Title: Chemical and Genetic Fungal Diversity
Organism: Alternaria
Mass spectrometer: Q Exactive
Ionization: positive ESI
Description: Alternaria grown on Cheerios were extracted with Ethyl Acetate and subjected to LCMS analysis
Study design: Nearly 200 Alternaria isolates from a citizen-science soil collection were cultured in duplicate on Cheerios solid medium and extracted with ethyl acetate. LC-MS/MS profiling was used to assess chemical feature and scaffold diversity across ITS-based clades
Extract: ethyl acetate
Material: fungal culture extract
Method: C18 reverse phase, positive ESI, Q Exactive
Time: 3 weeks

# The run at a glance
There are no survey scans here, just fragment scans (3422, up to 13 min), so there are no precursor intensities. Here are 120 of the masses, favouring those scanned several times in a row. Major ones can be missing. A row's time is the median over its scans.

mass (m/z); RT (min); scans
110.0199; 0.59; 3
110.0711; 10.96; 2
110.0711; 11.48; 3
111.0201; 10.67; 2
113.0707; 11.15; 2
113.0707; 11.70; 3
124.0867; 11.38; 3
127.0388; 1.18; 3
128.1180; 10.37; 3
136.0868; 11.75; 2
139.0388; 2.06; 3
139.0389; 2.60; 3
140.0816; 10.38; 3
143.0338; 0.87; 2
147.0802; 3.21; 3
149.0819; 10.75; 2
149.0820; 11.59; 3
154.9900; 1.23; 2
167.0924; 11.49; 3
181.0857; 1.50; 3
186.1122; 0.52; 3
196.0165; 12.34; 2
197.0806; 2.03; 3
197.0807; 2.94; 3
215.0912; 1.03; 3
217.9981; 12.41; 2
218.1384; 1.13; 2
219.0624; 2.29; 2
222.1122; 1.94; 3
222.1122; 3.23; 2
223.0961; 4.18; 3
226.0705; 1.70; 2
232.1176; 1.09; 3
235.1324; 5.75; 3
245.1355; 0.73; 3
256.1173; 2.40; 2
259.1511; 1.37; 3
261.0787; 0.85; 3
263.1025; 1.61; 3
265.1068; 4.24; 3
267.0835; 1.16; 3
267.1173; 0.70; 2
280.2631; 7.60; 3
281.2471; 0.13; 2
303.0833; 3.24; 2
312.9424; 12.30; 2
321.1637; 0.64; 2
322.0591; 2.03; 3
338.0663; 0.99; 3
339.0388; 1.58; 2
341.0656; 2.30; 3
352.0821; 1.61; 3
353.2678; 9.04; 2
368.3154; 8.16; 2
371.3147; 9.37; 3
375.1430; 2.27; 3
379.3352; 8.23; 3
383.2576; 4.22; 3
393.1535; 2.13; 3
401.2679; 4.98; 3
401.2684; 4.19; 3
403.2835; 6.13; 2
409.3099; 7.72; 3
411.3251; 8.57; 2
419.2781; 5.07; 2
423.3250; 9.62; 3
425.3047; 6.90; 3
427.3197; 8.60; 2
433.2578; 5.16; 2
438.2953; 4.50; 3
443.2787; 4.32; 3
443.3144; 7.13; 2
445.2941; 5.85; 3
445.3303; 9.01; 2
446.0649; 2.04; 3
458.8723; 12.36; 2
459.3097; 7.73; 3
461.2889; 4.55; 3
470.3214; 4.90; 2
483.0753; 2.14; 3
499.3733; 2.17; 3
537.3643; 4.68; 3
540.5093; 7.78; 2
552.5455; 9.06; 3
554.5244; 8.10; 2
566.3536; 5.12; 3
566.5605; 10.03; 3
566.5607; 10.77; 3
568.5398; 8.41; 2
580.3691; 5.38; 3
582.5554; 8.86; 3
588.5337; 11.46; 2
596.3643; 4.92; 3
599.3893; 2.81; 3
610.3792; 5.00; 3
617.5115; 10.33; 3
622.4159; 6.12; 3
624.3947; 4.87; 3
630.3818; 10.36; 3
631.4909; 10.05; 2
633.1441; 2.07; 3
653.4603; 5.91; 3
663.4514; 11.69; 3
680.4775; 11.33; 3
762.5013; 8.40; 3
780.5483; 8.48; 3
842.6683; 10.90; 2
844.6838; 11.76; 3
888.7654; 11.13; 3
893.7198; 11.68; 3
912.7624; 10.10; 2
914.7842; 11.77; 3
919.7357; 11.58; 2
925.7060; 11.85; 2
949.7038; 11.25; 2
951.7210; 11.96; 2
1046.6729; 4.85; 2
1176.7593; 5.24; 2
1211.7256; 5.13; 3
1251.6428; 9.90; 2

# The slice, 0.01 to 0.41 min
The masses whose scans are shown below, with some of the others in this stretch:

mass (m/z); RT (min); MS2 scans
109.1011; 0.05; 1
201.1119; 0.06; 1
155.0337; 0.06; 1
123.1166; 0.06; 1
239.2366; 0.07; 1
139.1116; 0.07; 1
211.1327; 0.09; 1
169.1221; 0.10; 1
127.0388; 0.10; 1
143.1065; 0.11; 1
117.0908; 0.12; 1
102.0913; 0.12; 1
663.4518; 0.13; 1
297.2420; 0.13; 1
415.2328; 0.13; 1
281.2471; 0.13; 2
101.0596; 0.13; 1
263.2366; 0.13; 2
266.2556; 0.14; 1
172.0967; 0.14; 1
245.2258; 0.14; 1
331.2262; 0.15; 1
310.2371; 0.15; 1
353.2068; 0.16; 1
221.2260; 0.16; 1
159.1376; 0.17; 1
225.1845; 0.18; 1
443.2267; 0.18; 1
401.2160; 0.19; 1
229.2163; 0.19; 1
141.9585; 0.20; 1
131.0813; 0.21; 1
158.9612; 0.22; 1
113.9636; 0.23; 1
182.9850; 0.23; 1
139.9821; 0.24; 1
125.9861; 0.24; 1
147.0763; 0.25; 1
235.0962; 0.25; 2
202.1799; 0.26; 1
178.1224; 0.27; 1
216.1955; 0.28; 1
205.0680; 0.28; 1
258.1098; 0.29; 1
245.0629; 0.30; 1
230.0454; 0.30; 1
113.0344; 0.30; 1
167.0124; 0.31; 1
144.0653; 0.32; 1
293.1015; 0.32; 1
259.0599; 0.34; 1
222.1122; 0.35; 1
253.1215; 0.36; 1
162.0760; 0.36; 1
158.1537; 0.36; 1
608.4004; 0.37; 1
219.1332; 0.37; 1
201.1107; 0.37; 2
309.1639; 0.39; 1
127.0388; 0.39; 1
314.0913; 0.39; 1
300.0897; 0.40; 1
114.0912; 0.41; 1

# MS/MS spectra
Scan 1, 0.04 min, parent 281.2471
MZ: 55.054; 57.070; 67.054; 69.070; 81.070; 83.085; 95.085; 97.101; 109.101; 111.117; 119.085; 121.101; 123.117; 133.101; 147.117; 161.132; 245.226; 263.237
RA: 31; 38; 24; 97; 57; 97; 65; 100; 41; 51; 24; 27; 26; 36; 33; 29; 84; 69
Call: The ion is C18H33O2+. (p = 1.00).
Fragment ions:
- m/z 55.054 C4H7+
- m/z 57.070 C4H9+
- m/z 67.054 C5H7+
- m/z 69.070 C5H9+
- m/z 81.070 C6H9+
- m/z 83.085 C6H11+
- m/z 95.085 C7H11+
- m/z 97.101 C7H13+
- m/z 109.101 C8H13+
- m/z 111.117 C8H15+
- m/z 119.085 C9H11+
- m/z 121.101 C9H13+
- m/z 123.117 C9H15+
- m/z 133.101 C10H13+
- m/z 147.117 C11H15+
- m/z 245.226 C18H29+ (loss of 2 H2O)
- m/z 263.237 C18H31O+ (loss of H2O)

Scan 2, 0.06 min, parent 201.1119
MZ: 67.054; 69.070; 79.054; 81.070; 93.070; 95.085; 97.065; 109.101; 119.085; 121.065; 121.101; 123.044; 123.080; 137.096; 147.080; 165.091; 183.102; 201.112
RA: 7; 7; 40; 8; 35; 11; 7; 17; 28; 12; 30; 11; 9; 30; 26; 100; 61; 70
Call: Ion C10H17O4+, likely [M+H]+ of C10H16O4; structure open. (p = 0.93).
Fragment ions:
- m/z 67.054 C5H7+
- m/z 69.070 C5H9+
- m/z 79.054 C6H7+
- m/z 81.070 C6H9+
- m/z 93.070 C7H9+
- m/z 95.085 C7H11+
- m/z 97.065 C6H9O+
- m/z 109.101 C8H13+ (loss of C2H4O4)
- m/z 119.085 C9H11+
- m/z 121.065 C8H9O+
- m/z 121.101 C9H13+ (loss of CH4O4)
- m/z 123.044 C7H7O2+
- m/z 123.080 C8H11O+ (loss of C2H6O3)
- m/z 137.096 C9H13O+ (loss of CH2O2 + H2O)
- m/z 147.080 C10H11O+ (loss of 3 H2O)
- m/z 165.091 C10H13O2+ (loss of 2 H2O)
- m/z 183.102 C10H15O3+ (loss of H2O)
- m/z 201.112 C10H17O4+ (precursor)

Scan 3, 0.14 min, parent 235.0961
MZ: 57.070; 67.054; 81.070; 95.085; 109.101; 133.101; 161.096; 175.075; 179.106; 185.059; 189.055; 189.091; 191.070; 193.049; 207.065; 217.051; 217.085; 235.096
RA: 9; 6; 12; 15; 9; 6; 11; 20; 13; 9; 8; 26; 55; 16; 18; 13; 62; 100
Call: The ion is C13H15O4+. (p = 1.00).
Fragment ions:
- m/z 57.070 C4H9+
- m/z 67.054 C5H7+
- m/z 81.070 C6H9+
- m/z 95.085 C7H11+
- m/z 133.101 C10H13+
- m/z 161.096 C11H13O+ (loss of C2H2O3)
- m/z 175.075 C11H11O2+ (loss of C2H4O2)
- m/z 179.106 C11H15O2+ (loss of C2O2)
- m/z 185.059 C12H9O2+
- m/z 189.055 C11H9O3+ (loss of C2H6O)
- m/z 189.091 C12H13O2+ (loss of CH2O2)
- m/z 191.070 C11H11O3+ (loss of C2H4O)
- m/z 193.049 C10H9O4+ (loss of C3H6)
- m/z 207.065 C11H11O4+ (loss of C2H4)
- m/z 217.085 C13H13O3+ (loss of H2O)
- m/z 235.096 C13H15O4+ (precursor)

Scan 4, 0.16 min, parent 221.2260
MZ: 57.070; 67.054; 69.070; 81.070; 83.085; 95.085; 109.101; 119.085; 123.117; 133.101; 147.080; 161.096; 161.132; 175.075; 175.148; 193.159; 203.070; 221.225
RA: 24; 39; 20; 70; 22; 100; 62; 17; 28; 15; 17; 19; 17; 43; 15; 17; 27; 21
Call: The ion is C16H29+. (p = 0.99).
Possible structures for C16H30O [M+H-H2O]+ (probability):
- hexadeca-1,3-dien-6-ol, C=CC=CCC(O)CCCCCCCCCC, p=0.05
- none of these, p=0.95
Fragment ions:
- m/z 57.070 C4H9+
- m/z 67.054 C5H7+
- m/z 69.070 C5H9+
- m/z 81.070 C6H9+
- m/z 83.085 C6H11+
- m/z 95.085 C7H11+
- m/z 109.101 C8H13+
- m/z 123.117 C9H15+ (loss of C7H14)
- m/z 221.225 C16H29+ (precursor)

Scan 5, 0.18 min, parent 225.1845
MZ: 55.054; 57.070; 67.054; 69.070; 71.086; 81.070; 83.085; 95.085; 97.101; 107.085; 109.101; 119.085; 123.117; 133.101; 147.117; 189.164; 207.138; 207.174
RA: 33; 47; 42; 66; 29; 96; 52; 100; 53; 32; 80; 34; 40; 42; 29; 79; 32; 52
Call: The ion is C14H25O2+. (p = 1.00).
Fragment ions:
- m/z 55.054 C4H7+
- m/z 57.070 C4H9+
- m/z 67.054 C5H7+
- m/z 69.070 C5H9+
- m/z 71.086 C5H11+
- m/z 81.070 C6H9+
- m/z 83.085 C6H11+
- m/z 95.085 C7H11+
- m/z 97.101 C7H13+
- m/z 107.085 C8H11+
- m/z 109.101 C8H13+
- m/z 119.085 C9H11+
- m/z 123.117 C9H15+
- m/z 147.117 C11H15+
- m/z 189.164 C14H21+ (loss of 2 H2O)
- m/z 207.174 C14H23O+ (loss of H2O)

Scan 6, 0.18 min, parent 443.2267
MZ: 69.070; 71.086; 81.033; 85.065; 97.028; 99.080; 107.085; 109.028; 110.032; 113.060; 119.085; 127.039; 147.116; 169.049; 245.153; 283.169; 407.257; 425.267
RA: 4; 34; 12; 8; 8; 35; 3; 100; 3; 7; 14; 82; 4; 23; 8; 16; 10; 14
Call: The ion is C22H35O9+. (p = 0.97).
Fragment ions:
- m/z 69.070 C5H9+
- m/z 71.086 C5H11+
- m/z 81.033 C5H5O+
- m/z 85.065 C5H9O+
- m/z 97.028 C5H5O2+
- m/z 99.080 C6H11O+
- m/z 109.028 C6H5O2+
- m/z 113.060 C6H9O2+
- m/z 119.085 C9H11+
- m/z 127.039 C6H7O3+
- m/z 169.049 C8H9O4+
- m/z 245.153 C16H21O2+
- m/z 283.169 C19H23O2+

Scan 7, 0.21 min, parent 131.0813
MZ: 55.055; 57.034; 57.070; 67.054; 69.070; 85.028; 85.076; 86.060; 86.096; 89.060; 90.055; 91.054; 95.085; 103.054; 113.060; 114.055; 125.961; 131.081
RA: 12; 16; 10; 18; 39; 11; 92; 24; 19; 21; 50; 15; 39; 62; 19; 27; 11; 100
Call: The ion is C5H11N2O2+. (p = 1.00).
Fragment ions:
- m/z 55.055 C4H7+ (loss of CH4N2O2)
- m/z 57.034 C3H5O+ (loss of C2H6N2O)
- m/z 57.070 C4H9+ (loss of CH2N2O2)
- m/z 85.028 C4H5O2+ (loss of CH6N2)
- m/z 85.076 C4H9N2+ (loss of CH2O2)
- m/z 86.060 C4H8NO+ (loss of CH3NO)
- m/z 89.060 C4H9O2+ (loss of CH2N2)
- m/z 90.055 C3H8NO2+ (loss of C2H3N)
- m/z 114.055 C5H8NO2+ (loss of NH3)
- m/z 131.081 C5H11N2O2+ (precursor)

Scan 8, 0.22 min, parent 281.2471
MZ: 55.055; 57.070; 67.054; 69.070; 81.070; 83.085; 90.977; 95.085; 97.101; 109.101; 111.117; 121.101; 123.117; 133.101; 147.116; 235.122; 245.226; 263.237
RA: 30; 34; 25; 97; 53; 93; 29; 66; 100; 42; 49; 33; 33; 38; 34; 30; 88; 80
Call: The ion is C18H33O2+. (p = 1.00).
Fragment ions:
- m/z 55.055 C4H7+
- m/z 57.070 C4H9+
- m/z 67.054 C5H7+
- m/z 69.070 C5H9+
- m/z 81.070 C6H9+
- m/z 83.085 C6H11+
- m/z 95.085 C7H11+
- m/z 97.101 C7H13+
- m/z 109.101 C8H13+
- m/z 111.117 C8H15+
- m/z 121.101 C9H13+
- m/z 123.117 C9H15+
- m/z 133.101 C10H13+
- m/z 147.116 C11H15+
- m/z 245.226 C18H29+ (loss of 2 H2O)
- m/z 263.237 C18H31O+ (loss of H2O)

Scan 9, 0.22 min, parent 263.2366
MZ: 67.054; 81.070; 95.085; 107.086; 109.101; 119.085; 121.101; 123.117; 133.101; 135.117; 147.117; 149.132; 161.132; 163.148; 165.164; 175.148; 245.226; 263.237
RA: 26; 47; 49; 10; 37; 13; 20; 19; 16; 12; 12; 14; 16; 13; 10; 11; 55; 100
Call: The ion is C18H31O+. (p = 1.00).
Fragment ions:
- m/z 67.054 C5H7+
- m/z 81.070 C6H9+
- m/z 95.085 C7H11+
- m/z 107.086 C8H11+
- m/z 109.101 C8H13+
- m/z 119.085 C9H11+
- m/z 121.101 C9H13+
- m/z 123.117 C9H15+
- m/z 133.101 C10H13+
- m/z 135.117 C10H15+
- m/z 147.117 C11H15+
- m/z 149.132 C11H17+
- m/z 161.132 C12H17+
- m/z 163.148 C12H19+
- m/z 165.164 C12H21+ (loss of C6H10O)
- m/z 175.148 C13H19+ (loss of C5H12O)
- m/z 245.226 C18H29+ (loss of H2O)
- m/z 263.237 C18H31O+ (precursor)

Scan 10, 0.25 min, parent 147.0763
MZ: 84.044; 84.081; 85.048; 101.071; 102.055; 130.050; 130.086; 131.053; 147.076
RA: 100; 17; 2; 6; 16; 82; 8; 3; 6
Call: [M+H]+ of Glutamine (C5H10N2O3); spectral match. N=C(O)CCC(N)C(=O)O.
Fragment ions:
- m/z 84.044 C4H6NO+ (loss of CH5NO2)
- m/z 101.071 C4H9N2O+ (loss of CH2O2)
- m/z 102.055 C4H8NO2+ (loss of CH3NO)
- m/z 130.050 C5H8NO3+ (loss of NH3)
- m/z 147.076 C5H11N2O3+ (precursor)

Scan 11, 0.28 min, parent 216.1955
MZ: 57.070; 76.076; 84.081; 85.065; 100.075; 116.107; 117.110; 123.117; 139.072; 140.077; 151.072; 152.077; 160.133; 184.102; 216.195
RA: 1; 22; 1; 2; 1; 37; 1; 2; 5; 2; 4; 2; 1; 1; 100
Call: Ion C12H26NO2+, likely [M+H]+ of C12H25NO2; structure open. (p = 0.98).
Fragment ions:
- m/z 76.076 C3H10NO+
- m/z 85.065 C5H9O+
- m/z 116.107 C6H14NO+
- m/z 123.117 C9H15+
- m/z 216.195 C12H26NO2+ (precursor)

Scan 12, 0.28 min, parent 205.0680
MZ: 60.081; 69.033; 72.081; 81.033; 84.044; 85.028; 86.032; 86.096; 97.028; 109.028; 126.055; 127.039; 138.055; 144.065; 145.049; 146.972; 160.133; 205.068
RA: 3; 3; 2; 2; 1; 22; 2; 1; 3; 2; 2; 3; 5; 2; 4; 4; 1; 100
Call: [M+Na]+ of C6H14O6; probably Mannitol, OCC(O)C(O)C(O)C(O)CO or a near isomer. (p = 0.88).
Fragment ions:
- m/z 69.033 C4H5O+
- m/z 81.033 C5H5O+
- m/z 85.028 C4H5O2+
- m/z 97.028 C5H5O2+
- m/z 109.028 C6H5O2+
- m/z 127.039 C6H7O3+
- m/z 145.049 C6H9O4+
- m/z 205.068 C6H14NaO6+ (precursor)

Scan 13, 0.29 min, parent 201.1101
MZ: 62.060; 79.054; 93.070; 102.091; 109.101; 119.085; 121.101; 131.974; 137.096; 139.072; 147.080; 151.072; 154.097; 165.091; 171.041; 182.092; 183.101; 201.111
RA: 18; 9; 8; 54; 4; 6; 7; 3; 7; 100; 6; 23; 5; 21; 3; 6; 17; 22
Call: Ion formula probably C6H13N6O2+. (p = 0.69).
Fragment ions:
- m/z 62.060 C2H8NO+
- m/z 201.111 C6H13N6O2+ (precursor)

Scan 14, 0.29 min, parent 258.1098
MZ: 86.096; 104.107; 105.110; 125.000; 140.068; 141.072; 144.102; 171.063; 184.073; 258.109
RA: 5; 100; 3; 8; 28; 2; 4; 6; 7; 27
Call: Tentative: Glycero-3-phosphocholine (C8H21NO6P, [M]+), C[N+](C)(C)CCOP(=O)(O)OCC(O)CO, or a close isomer.
Fragment ions:
- m/z 86.096 C5H12N+
- m/z 104.107 C5H14NO+
- m/z 125.000 C2H6O4P+
- m/z 184.073 C5H15NO4P+ (loss of C3H6O2)
- m/z 258.109 C8H21NO6P+ (precursor)

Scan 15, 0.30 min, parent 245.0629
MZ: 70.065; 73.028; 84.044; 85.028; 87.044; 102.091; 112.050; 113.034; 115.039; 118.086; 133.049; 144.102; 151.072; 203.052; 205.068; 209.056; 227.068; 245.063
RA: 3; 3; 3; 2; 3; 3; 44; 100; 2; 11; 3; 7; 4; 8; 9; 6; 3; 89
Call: Ion formula probably C8H14NaO7+. This ion alone may not settle the call.

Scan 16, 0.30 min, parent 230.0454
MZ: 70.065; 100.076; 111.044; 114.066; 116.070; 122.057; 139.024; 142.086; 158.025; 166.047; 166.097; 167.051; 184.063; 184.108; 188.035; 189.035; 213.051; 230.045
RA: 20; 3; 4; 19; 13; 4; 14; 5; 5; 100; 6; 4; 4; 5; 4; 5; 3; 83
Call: Ion C7H13NNaO4S+, likely [M+Na]+ of C7H13NO4S; structure open. (p = 0.95).
Possible structures for C7H13NO4S [M+Na]+ (probability):
- N-Acetylmethionine sulfoxide, CC(=O)NC(CCS(C)=O)C(=O)O, p=0.29
- none of these, p=0.71
Fragment ions:
- m/z 70.065 C4H8N+
- m/z 111.044 C6H7O2+
- m/z 116.070 C5H10NO2+
- m/z 142.086 C7H12NO2+ (loss of HNaO2S)
- m/z 158.025 C4H9NNaO2S+ (loss of C3H4O2)
- m/z 166.047 C6H9NNaO3+ (loss of CH4OS)
- m/z 230.045 C7H13NNaO4S+ (precursor)

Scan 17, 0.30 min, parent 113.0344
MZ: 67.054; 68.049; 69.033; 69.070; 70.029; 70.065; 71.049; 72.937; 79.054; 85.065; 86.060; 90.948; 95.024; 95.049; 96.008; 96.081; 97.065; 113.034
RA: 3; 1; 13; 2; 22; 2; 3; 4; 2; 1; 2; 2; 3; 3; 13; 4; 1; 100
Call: [M+H]+ of C4H4N2O2, probably Uracil, O=c1cc[nH]c(=O)[nH]1. (p = 0.77).
Possible structures for C4H4N2O2 [M+H]+ (probability):
- Uracil, O=c1cc[nH]c(=O)[nH]1, p=0.77
- none of these, p=0.23
Fragment ions:
- m/z 70.029 C3H4NO+ (loss of HNCO)
- m/z 95.024 C4H3N2O+ (loss of H2O)
- m/z 96.008 C4H2NO2+ (loss of NH3)
- m/z 113.034 C4H5N2O2+ (precursor)

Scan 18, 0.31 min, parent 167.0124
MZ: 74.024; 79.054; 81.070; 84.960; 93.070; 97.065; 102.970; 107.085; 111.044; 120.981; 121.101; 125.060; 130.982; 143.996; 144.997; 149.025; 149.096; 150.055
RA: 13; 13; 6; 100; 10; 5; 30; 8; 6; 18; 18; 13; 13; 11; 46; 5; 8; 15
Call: Reads as inorganic or metal-containing ion. A better scan would help confirm this. (p = 0.78)

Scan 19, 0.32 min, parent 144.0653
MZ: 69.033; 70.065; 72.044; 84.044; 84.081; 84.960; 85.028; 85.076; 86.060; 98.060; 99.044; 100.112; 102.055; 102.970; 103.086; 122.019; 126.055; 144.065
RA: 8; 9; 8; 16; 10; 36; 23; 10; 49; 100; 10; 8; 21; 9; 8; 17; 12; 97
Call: The ion is C6H10NO3+. (p = 0.99).
Fragment ions:
- m/z 69.033 C4H5O+ (loss of C2H5NO2)
- m/z 70.065 C4H8N+ (loss of C2H2O3)
- m/z 72.044 C3H6NO+ (loss of C3H4O2)
- m/z 84.044 C4H6NO+ (loss of C2H4O2)
- m/z 85.028 C4H5O2+ (loss of C2H5NO)
- m/z 86.060 C4H8NO+ (loss of C2H2O2)
- m/z 98.060 C5H8NO+ (loss of CH2O2)
- m/z 99.044 C5H7O2+ (loss of CH3NO)
- m/z 102.055 C4H8NO2+ (loss of C2H2O)
- m/z 126.055 C6H8NO2+ (loss of H2O)
- m/z 144.065 C6H10NO3+ (precursor)

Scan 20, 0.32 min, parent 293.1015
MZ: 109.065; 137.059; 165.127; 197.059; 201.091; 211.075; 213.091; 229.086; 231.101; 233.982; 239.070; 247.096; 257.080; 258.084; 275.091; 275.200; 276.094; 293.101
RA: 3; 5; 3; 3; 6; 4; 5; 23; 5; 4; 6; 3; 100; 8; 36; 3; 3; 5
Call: Formula C15H16O6, ion [M+H]+. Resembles Altenuene (COc1cc(O)c2c(c1)C1=CC(O)C(O)CC1(C)OC2=O) but not peak for peak; possibly an isomer.
Fragment ions:
- m/z 213.091 C14H13O2+ (loss of CH4O4)
- m/z 229.086 C14H13O3+ (loss of CH2O2 + H2O)
- m/z 231.101 C14H15O3+ (loss of CH2O3)
- m/z 239.070 C15H11O3+ (loss of 3 H2O)
- m/z 247.096 C14H15O4+ (loss of CH2O2)
- m/z 257.080 C15H13O4+ (loss of 2 H2O)
- m/z 275.091 C15H15O5+ (loss of H2O)
- m/z 293.101 C15H17O6+ (precursor)

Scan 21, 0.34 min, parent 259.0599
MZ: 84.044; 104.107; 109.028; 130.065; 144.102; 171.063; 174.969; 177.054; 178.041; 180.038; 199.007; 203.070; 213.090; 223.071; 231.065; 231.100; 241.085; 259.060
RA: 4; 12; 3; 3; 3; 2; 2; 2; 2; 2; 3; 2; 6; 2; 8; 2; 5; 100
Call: Losses from the precursor: CO to 231.065. By mass alone: 109.028 C6H5O2+, 104.107 C5H14NO+, 84.044 C4H6NO+. Often a marker: 104.107 (choline), 84.044 (glutamate or glutamine fragment); isomers are possible. No confident formula. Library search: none.

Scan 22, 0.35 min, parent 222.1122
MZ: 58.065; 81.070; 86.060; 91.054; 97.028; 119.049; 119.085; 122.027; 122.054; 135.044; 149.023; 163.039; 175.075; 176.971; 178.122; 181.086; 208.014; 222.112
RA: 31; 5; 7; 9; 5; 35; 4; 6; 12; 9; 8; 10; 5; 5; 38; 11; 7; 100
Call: The ion is C12H16NO3+. (p = 1.00).
Fragment ions:
- m/z 81.070 C6H9+
- m/z 91.054 C7H7+
- m/z 97.028 C5H5O2+
- m/z 119.049 C8H7O+
- m/z 119.085 C9H11+
- m/z 135.044 C8H7O2+ (loss of C4H9NO)
- m/z 149.023 C8H5O3+ (loss of C4H11N)
- m/z 163.039 C9H7O3+ (loss of C3H9N)
- m/z 175.075 C11H11O2+ (loss of CH5NO)
- m/z 178.122 C11H16NO+ (loss of CO2)
- m/z 181.086 C10H13O3+ (loss of C2H3N)
- m/z 222.112 C12H16NO3+ (precursor)

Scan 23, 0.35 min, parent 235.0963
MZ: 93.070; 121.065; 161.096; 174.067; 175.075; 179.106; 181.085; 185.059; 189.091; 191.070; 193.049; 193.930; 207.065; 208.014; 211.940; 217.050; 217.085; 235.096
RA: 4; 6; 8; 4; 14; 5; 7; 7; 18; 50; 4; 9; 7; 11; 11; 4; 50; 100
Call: Ion C13H15O4+, likely [M+H]+ of C13H14O4; structure open. (p = 0.88).
Fragment ions:
- m/z 93.070 C7H9+
- m/z 121.065 C8H9O+
- m/z 161.096 C11H13O+ (loss of C2H2O3)
- m/z 175.075 C11H11O2+ (loss of C2H4O2)
- m/z 179.106 C11H15O2+ (loss of C2O2)
- m/z 181.085 C10H13O3+ (loss of C3H2O)
- m/z 185.059 C12H9O2+
- m/z 189.091 C12H13O2+ (loss of CH2O2)
- m/z 191.070 C11H11O3+ (loss of C2H4O)
- m/z 193.049 C10H9O4+ (loss of C3H6)
- m/z 207.065 C11H11O4+ (loss of C2H4)
- m/z 217.085 C13H13O3+ (loss of H2O)
- m/z 235.096 C13H15O4+ (precursor)

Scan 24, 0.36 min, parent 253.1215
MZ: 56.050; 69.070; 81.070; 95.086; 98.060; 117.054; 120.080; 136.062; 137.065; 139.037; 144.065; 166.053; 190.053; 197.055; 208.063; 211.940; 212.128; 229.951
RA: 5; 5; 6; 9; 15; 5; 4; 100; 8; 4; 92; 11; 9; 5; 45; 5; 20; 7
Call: Losses from the precursor: C2H7N to 208.063. By mass alone: 136.062 C5H6N5+, 117.054 C5H9O3+, 95.086 C7H11+, 81.070 C6H9+. Often a marker: 136.062 (protonated adenine); isomers are possible. No confident formula. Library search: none.

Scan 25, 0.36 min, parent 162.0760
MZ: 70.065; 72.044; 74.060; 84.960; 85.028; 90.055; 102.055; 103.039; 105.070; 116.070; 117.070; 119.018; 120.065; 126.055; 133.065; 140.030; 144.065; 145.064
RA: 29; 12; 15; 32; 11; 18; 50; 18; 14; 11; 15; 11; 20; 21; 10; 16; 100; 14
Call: Ion C6H12NO4+, likely [M+H]+ of C6H11NO4; structure open. (p = 0.89).
Fragment ions:
- m/z 70.065 C4H8N+ (loss of C2H4O4)
- m/z 72.044 C3H6NO+ (loss of C3H6O3)
- m/z 74.060 C3H8NO+ (loss of C3H4O3)
- m/z 85.028 C4H5O2+ (loss of C2H7NO2)
- m/z 90.055 C3H8NO2+ (loss of C3H4O2)
- m/z 102.055 C4H8NO2+ (loss of C2H4O2)
- m/z 103.039 C4H7O3+ (loss of C2H5NO)
- m/z 116.070 C5H10NO2+ (loss of CH2O2)
- m/z 120.065 C4H10NO3+ (loss of C2H2O)
- m/z 126.055 C6H8NO2+ (loss of 2 H2O)
- m/z 144.065 C6H10NO3+ (loss of H2O)

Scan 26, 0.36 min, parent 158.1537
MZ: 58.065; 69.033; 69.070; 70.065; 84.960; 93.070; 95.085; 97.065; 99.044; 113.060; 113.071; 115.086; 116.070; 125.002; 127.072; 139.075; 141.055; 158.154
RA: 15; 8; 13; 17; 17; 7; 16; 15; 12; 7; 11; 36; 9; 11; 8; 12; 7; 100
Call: Ion formula probably C9H20NO+.

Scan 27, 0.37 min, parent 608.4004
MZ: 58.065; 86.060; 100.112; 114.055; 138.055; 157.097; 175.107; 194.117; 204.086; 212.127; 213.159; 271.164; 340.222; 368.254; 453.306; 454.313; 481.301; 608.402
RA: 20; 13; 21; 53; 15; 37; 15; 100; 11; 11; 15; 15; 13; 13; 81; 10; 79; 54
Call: Ion C31H54N5O7+, likely [M+H]+ of C31H53N5O7; structure open. (p = 0.99).
Possible structures for C31H53N5O7 [M+H]+ (probability):
- CCC(C)C1NC(=O)C2CCCN2C(=O)C(C(C)CC)OC(=O)CCNC(=O)C(C)N(C)C(=O)C(C(C)CC)N(C)C1=O, p=0.07
- CCC(C)C1N=C(O)C2CCCN2C(=O)C(CC(C)C)OC(=O)CCN=C(O)C(C)N(C)C(=O)C(C(C)CC)N(C)C1=O, p=0.06
- none of these, p=0.87
Fragment ions:
- m/z 58.065 C3H8N+
- m/z 86.060 C4H8NO+
- m/z 100.112 C6H14N+
- m/z 114.055 C5H8NO2+
- m/z 138.055 C7H8NO2+
- m/z 157.097 C7H13N2O2+
- m/z 175.107 C7H15N2O3+
- m/z 194.117 C11H16NO2+
- m/z 204.086 C8H14NO5+
- m/z 212.127 C11H18NO3+
- m/z 213.159 C11H21N2O2+
- m/z 271.164 C13H23N2O4+
- m/z 340.222 C17H30N3O4+
- m/z 368.254 C19H34N3O4+
- m/z 453.306 C23H41N4O5+
- m/z 454.313 C23H42N4O5+•
- m/z 481.301 C24H41N4O6+
- m/z 608.402 C31H54N5O7+ (precursor)

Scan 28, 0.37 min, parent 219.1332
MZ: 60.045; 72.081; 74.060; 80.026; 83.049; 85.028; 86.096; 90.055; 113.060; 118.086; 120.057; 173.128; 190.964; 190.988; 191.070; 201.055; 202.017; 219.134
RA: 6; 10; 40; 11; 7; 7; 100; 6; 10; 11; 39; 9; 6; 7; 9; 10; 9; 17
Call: Ion C9H19N2O4+, likely [M+H]+ of C9H18N2O4; structure open. A better scan would help confirm this. (p = 0.77).
Fragment ions:
- m/z 60.045 C2H6NO+
- m/z 72.081 C4H10N+
- m/z 74.060 C3H8NO+
- m/z 80.026 C5H4O+•
- m/z 83.049 C5H7O+
- m/z 85.028 C4H5O2+
- m/z 86.096 C5H12N+
- m/z 90.055 C3H8NO2+
- m/z 113.060 C6H9O2+
- m/z 118.086 C5H12NO2+
- m/z 120.057 C8H8O+•
- m/z 173.128 C8H17N2O2+ (loss of CH2O2)
- m/z 219.134 C9H19N2O4+ (precursor)

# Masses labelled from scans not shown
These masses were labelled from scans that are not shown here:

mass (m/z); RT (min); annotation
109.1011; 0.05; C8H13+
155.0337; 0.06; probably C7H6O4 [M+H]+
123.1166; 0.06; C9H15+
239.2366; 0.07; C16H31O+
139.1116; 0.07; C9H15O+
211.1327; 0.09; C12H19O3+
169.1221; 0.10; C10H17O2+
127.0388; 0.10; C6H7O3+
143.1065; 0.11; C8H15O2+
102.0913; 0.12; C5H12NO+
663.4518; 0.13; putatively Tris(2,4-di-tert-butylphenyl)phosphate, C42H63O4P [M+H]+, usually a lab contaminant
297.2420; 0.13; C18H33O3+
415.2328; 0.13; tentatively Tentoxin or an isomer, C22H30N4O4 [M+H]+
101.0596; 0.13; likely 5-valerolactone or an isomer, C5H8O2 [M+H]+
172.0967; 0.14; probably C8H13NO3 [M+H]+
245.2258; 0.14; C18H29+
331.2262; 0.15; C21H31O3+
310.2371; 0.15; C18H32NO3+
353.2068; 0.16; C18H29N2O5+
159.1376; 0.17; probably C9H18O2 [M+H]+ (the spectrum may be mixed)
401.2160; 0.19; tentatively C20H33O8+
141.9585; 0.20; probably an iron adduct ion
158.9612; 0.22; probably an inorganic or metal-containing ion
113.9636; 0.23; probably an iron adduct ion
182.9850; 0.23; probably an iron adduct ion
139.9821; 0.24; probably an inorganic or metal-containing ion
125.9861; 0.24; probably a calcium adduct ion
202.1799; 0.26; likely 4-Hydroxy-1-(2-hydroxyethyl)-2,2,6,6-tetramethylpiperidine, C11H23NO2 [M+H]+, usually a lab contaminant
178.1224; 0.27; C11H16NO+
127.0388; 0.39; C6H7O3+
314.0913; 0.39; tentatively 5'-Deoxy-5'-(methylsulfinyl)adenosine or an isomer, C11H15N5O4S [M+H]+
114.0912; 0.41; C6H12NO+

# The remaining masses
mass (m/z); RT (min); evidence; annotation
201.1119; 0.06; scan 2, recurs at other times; probably C10H16O4 [M+H]+ (perhaps background, or a peak's tail)
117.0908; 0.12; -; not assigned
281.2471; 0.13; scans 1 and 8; C18H33O2+
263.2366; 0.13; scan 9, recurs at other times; C18H31O+ (perhaps background, or a peak's tail)
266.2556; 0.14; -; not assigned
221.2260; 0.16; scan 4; C16H29+
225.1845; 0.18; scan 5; C14H25O2+
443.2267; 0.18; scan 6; C22H35O9+
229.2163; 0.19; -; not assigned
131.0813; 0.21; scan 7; C5H11N2O2+
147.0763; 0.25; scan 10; putatively Glutamine, C5H10N2O3 [M+H]+
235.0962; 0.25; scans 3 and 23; probably C13H14O4 [M+H]+
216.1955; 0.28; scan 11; probably C12H25NO2 [M+H]+
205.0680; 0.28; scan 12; likely Mannitol or an isomer, C6H14O6 [M+Na]+
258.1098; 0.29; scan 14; tentatively Glycero-3-phosphocholine or an isomer, C8H21NO6P [M]+
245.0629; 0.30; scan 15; tentatively C8H14NaO7+
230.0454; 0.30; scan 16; probably C7H13NO4S [M+Na]+
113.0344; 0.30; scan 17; likely Uracil, C4H4N2O2 [M+H]+
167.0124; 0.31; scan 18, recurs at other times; probably an inorganic or metal-containing ion (perhaps background, or a peak's tail)
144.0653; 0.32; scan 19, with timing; probably [M+H-H2O]+ of the molecule that gives 162.0760 (C6H11NO4)
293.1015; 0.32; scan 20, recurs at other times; tentatively Altenuene or an isomer, C15H16O6 [M+H]+ (perhaps background, or a peak's tail)
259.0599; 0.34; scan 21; not assigned
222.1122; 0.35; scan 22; C12H16NO3+
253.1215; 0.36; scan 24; not assigned
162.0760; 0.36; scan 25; probably C6H11NO4 [M+H]+
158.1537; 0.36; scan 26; tentatively C9H20NO+
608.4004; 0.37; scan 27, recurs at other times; probably C31H53N5O7 [M+H]+ (perhaps background, or a peak's tail)
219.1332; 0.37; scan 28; probably C9H18N2O4 [M+H]+
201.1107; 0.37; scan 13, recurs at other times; tentatively C6H13N6O2+ (perhaps background, or a peak's tail)
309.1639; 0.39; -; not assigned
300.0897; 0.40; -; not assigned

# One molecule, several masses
- At 0.36 min, 2 masses probably come from one molecule, C6H11NO4: 162.0760 [M+H]+ and 144.0653 [M+H-H2O]+.